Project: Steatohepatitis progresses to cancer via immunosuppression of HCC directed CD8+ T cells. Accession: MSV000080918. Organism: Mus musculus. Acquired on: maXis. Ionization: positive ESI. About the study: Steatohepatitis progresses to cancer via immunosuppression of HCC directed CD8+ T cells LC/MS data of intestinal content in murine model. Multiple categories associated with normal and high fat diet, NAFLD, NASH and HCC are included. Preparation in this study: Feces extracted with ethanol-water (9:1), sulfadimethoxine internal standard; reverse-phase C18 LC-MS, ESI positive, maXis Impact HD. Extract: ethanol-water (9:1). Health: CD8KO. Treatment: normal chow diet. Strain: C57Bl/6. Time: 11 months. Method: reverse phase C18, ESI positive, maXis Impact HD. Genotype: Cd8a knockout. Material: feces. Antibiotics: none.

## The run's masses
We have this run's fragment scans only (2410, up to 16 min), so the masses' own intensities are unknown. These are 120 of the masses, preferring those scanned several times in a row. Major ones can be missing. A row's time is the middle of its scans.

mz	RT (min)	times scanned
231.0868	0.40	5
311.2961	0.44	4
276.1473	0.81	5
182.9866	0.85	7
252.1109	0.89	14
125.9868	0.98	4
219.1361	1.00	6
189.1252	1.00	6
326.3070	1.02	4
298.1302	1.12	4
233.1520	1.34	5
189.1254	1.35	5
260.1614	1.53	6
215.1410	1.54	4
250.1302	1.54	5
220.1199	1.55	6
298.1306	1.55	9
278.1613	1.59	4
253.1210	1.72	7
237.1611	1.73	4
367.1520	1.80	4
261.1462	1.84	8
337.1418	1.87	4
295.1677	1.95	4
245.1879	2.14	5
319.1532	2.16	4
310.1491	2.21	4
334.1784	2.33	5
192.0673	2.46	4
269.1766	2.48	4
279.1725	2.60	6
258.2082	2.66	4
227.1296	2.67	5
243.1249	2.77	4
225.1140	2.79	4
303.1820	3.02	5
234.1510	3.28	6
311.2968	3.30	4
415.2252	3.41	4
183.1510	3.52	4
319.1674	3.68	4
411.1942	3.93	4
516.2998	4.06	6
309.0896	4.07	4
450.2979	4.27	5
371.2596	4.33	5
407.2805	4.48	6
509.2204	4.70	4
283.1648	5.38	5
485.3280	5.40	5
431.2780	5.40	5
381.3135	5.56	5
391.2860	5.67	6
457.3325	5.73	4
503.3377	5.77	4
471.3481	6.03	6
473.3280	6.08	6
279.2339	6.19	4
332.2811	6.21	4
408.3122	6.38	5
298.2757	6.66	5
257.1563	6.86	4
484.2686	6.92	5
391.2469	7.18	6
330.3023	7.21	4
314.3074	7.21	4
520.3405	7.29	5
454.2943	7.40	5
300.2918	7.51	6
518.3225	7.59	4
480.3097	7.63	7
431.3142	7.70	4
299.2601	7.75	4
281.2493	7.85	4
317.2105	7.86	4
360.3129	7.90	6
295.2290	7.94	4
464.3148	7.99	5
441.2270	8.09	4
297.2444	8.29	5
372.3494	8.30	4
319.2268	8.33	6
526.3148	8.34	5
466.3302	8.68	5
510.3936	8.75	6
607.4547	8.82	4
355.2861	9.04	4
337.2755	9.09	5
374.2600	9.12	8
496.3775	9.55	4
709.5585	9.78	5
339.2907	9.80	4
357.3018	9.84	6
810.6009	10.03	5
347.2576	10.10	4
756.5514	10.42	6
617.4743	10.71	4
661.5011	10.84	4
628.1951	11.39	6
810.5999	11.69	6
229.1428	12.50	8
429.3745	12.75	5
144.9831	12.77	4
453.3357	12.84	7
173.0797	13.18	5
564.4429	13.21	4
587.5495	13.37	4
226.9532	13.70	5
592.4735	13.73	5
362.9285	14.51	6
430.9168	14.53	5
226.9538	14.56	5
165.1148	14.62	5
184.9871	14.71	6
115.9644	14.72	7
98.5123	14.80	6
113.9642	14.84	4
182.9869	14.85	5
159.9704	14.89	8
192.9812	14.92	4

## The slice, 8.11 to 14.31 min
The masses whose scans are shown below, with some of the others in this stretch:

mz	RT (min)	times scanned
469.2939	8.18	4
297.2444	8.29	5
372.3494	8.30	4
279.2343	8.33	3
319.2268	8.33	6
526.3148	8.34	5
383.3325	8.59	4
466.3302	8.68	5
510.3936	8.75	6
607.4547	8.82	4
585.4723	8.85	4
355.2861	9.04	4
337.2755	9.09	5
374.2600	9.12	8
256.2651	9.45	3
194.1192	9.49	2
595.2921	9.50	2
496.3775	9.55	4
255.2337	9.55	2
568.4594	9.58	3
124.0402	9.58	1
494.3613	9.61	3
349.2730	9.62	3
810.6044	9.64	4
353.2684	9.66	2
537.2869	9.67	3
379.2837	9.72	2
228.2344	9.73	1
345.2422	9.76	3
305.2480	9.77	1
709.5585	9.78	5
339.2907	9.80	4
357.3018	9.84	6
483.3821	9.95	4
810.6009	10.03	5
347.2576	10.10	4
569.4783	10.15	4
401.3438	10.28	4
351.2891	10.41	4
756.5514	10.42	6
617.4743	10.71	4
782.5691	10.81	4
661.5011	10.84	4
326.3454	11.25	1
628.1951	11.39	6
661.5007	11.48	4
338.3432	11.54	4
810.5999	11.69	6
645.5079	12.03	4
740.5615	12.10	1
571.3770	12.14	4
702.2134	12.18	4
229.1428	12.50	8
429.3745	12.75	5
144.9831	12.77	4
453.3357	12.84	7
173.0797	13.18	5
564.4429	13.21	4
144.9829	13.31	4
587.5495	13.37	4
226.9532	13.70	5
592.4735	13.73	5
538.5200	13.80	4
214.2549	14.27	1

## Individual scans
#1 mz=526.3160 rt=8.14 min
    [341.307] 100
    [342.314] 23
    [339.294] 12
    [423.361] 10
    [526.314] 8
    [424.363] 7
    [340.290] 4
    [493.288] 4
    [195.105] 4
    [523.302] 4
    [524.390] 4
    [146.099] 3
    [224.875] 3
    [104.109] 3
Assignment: Best ion formula, uncertain: C24H49NO9P+. Class: Glycerophospholipids.
Assigned peaks:
  526.314 = precursor
  341.307 = C21H41O3+ loss of C3H8NO6P
  339.294 = C21H39O3+ loss of C3H10NO6P

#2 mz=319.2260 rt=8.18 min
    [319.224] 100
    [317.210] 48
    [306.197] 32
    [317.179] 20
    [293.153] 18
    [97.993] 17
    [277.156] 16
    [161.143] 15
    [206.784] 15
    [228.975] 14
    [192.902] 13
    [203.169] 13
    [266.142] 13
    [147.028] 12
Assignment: Best ion formula, uncertain: C20H31O3+. This scan alone may not settle the call. Some main peaks are unassigned, so the spectrum may be mixed.

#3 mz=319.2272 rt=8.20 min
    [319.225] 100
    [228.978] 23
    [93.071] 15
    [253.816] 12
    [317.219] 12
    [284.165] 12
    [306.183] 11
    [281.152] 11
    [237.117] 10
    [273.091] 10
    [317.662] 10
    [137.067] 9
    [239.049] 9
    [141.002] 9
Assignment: Best ion formula, uncertain: C20H31O3+. This scan alone may not settle the call.

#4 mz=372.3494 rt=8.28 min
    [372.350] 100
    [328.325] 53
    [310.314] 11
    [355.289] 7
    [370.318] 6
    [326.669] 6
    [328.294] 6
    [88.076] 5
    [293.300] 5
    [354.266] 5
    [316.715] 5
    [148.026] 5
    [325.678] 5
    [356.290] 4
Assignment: Best ion formula, uncertain: C22H46NO3+.
Assigned peaks:
  372.350 = precursor
  328.325 = C20H42NO2+ loss of C2H4O
  310.314 = C20H40NO+ loss of C2H6O2
  88.076 = C4H10NO+

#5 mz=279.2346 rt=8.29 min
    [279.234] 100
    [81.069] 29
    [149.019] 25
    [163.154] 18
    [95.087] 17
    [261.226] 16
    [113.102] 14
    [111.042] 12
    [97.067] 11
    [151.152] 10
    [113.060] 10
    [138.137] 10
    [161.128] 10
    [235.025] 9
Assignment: Best ion formula, uncertain: C18H31O2+.

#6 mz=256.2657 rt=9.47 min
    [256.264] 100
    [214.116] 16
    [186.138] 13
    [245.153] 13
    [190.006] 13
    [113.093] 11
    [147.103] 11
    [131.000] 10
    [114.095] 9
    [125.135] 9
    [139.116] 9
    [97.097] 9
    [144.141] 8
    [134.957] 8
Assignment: Best ion formula, uncertain: C16H34NO+. This scan alone may not settle the call.

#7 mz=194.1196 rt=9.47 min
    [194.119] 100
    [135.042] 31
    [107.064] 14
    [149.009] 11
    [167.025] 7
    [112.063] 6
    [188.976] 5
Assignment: Best ion formula, uncertain: C11H16NO2+. This scan alone may not settle the call.

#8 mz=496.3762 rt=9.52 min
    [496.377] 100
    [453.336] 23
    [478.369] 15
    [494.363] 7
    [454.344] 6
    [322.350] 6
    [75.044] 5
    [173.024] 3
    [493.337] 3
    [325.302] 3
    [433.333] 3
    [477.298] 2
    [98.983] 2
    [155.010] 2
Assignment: Best ion formula, uncertain: C25H55NO6P+. This scan alone may not settle the call.
Assigned peaks:
  496.377 = precursor
  478.369 = C25H53NO5P+ loss of H2O
  453.336 = C23H50O6P+ loss of C2H5N
  322.350 = C22H44N+
  155.010 = C3H8O5P+
  98.983 = H4O4P+
  75.044 = C3H7O2+

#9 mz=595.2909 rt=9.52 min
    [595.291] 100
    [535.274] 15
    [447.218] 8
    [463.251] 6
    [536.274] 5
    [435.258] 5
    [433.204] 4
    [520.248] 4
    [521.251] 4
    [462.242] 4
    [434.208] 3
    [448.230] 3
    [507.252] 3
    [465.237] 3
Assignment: Best ion formula, uncertain: C35H39N4O5+. This scan alone may not settle the call.
Assigned peaks:
  595.291 = precursor
  535.274 = C33H35N4O3+ loss of C2H4O2
  520.248 = C34H34NO4+ loss of CH5N3O
  463.251 = C30H31N4O+ loss of C5H8O4
  448.230 = C31H30NO2+ loss of C4H9N3O3

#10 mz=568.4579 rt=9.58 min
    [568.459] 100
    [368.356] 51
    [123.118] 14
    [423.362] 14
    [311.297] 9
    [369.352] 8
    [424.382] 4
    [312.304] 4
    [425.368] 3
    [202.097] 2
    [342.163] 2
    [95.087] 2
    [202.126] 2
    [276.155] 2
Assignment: Likely formula C33H61NO6 ([M+H]+, ion C33H62NO6+). This scan alone may not settle the call.
Assigned peaks:
  568.459 = precursor
  424.382 = C26H50NO3+ loss of C7H12O3
  423.362 = C30H47O+
  368.356 = C23H46NO2+
  311.297 = C20H39O2+
  123.118 = C9H15+
  95.087 = C7H11+
Structure candidates for C33H61NO6 [M+H]+, most likely first:
  CCCCCCCCCCCCCCCCCC(=O)OCCN1C(C)(C)CC(OC(=O)CCC(=O)O)CC1(C)C (in silico): 0.18
  something else: 0.82

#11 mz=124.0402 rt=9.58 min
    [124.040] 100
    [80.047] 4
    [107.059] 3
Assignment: Best ion formula, uncertain: C6H6NO2+. This scan alone may not settle the call.

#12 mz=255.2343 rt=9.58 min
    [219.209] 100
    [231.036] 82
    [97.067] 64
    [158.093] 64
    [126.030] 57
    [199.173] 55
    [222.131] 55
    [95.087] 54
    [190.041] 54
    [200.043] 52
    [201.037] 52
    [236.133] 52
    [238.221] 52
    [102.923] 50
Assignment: Best ion formula, uncertain: C16H31O2+. This scan alone may not settle the call. Some main peaks are unassigned, so the spectrum may be mixed.

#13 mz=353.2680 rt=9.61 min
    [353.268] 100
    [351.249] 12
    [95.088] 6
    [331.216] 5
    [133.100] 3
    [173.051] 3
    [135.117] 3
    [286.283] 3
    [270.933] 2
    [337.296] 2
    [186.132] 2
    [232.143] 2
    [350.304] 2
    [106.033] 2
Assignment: The ion is C19H38NaO4+. This ion alone may not settle the call.

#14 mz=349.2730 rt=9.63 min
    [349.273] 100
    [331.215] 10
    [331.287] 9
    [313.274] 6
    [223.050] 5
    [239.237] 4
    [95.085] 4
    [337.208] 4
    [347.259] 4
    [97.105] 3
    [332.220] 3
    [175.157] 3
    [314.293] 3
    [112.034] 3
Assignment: Best ion formula, uncertain: C20H38NaO3+. This ion alone may not settle the call.

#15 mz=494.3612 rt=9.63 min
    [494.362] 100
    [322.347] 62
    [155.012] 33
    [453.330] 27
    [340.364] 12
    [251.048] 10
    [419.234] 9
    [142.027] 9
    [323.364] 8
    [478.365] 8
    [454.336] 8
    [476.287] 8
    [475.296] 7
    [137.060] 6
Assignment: Tentatively the lipid LPE O-20:1 (C25H52NO6P, [M+H]+).
Assigned peaks:
  494.362 = precursor
  322.347 = C22H44N+ loss of C3H9O6P
  142.027 = C2H9NO4P+
  137.060 = C8H9O2+

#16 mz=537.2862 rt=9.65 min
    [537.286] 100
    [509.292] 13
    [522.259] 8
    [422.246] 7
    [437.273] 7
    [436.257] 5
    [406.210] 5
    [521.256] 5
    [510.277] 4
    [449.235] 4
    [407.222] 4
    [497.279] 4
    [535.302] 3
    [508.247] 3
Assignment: Likely formula C33H36N4O3 ([M+H]+, ion C33H37N4O3+). This scan alone may not settle the call.
Assigned peaks:
  537.286 = precursor
  521.256 = C32H33N4O3+ loss of CH4
  510.277 = C32H36N3O3+ loss of HCN
  509.292 = C32H37N4O2+ loss of CO
  497.279 = C32H37N2O3+ loss of CN2
  449.235 = C29H29N4O+ loss of C4H8O2
  437.273 = C29H33N4+ loss of C4H4O3
  407.222 = C27H27N4+ loss of C6H10O3
  406.210 = C24H28N3O3+ loss of C9H9N

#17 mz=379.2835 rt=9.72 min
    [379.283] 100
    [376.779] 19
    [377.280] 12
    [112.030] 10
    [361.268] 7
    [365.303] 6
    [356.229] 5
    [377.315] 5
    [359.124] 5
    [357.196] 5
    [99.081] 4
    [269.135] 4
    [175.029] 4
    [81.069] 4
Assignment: Best ion formula, uncertain: C21H40NaO4+. This scan alone may not settle the call.

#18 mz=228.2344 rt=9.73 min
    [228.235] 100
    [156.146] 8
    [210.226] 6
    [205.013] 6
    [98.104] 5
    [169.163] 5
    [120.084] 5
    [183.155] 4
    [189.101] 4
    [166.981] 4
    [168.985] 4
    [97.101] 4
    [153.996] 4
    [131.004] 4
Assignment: Best ion formula, uncertain: C14H30NO+. This scan alone may not settle the call.

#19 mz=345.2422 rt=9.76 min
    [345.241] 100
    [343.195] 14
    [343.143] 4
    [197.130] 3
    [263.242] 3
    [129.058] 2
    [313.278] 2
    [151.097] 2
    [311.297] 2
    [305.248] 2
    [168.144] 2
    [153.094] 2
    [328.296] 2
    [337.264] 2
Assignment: Best ion formula, uncertain: C22H33O3+. This scan alone may not settle the call.

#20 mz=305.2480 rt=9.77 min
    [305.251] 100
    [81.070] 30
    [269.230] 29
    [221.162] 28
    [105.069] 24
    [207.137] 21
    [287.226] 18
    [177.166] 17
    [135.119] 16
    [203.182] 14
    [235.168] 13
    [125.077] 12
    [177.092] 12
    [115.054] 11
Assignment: Best ion formula, uncertain: C20H33O2+.
Assigned peaks:
  305.251 = precursor
  269.230 = C20H29+ loss of 2 H2O
  235.168 = C15H23O2+ loss of C5H10
  207.137 = C13H19O2+ loss of C7H14
  203.182 = C15H23+ loss of C5H10O2
  177.166 = C13H21+ loss of C7H12O2
  177.092 = C11H13O2+ loss of C9H20
  115.054 = C9H7+
  105.069 = C8H9+
  81.070 = C6H9+

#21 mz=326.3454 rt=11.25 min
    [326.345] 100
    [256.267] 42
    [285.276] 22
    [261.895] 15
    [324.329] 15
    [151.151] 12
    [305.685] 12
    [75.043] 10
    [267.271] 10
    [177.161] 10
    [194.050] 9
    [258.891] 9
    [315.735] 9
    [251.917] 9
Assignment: The ion is C21H44NO+. This scan alone may not settle the call.

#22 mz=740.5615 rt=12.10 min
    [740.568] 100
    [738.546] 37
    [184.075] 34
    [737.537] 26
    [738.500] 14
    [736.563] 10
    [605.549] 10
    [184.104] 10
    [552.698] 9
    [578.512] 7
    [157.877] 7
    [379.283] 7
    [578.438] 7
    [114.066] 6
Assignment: ether phosphatidylcholine; PC O-34:4; C42H78NO7P; [M+H]+.
Assigned peaks:
  740.568 = precursor
  379.283 = C23H39O4+

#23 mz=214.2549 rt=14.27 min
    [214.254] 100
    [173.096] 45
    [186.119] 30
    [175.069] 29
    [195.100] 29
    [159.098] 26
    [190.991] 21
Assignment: Best ion formula, uncertain: C14H32N+. This scan alone may not settle the call.

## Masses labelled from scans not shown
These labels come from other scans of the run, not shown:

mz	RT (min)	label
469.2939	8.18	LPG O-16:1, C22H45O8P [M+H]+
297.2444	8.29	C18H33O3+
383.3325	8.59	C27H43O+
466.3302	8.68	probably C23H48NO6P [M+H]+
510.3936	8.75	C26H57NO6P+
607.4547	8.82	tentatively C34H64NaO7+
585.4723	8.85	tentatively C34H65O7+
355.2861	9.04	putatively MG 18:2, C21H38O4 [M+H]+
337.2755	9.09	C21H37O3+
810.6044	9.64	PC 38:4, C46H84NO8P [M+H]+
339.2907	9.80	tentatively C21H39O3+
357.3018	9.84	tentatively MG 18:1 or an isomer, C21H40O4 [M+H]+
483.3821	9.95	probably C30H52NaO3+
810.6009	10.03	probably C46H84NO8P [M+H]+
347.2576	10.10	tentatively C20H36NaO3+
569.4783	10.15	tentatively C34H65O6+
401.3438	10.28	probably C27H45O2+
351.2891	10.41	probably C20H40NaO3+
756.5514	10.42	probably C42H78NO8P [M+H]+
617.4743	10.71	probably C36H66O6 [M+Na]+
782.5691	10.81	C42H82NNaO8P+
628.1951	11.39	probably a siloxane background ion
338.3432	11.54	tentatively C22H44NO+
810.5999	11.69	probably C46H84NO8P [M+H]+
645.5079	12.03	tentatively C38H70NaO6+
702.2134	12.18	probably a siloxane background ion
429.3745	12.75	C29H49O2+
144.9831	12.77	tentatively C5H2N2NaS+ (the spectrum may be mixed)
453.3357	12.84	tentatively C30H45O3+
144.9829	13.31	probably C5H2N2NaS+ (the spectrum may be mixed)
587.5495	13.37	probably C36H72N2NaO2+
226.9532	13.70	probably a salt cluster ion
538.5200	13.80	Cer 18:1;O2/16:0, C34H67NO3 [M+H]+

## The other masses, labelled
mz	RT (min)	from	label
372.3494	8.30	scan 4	tentatively C22H46NO3+
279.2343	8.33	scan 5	tentatively C18H31O2+
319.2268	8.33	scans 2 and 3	tentatively C20H31O3+ (the spectrum may be mixed)
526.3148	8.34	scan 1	tentatively C24H49NO9P+
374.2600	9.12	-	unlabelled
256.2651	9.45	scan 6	tentatively C16H34NO+
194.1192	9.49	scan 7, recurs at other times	tentatively C11H16NO2+ (perhaps background, or a peak's tail)
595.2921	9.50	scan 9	tentatively C35H39N4O5+
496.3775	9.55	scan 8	tentatively C25H55NO6P+
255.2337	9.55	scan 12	tentatively C16H31O2+ (the spectrum may be mixed)
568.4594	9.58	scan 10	probably C33H61NO6 [M+H]+
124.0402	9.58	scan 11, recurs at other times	tentatively C6H6NO2+ (perhaps background, or a peak's tail)
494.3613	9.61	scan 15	tentatively LPE O-20:1, C25H52NO6P [M+H]+
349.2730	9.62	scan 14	tentatively C20H38NaO3+
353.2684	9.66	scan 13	probably C19H38NaO4+
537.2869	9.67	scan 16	probably C33H36N4O3 [M+H]+
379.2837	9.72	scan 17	tentatively C21H40NaO4+
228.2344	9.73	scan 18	tentatively C14H30NO+
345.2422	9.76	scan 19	tentatively C22H33O3+
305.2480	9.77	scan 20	tentatively C20H33O2+
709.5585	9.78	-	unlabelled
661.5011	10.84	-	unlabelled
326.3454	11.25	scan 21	probably C21H44NO+
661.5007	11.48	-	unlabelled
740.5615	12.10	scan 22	PC O-34:4, C42H78NO7P [M+H]+
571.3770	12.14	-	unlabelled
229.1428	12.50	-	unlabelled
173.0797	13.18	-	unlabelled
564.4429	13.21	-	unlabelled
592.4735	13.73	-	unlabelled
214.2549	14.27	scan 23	tentatively C14H32N+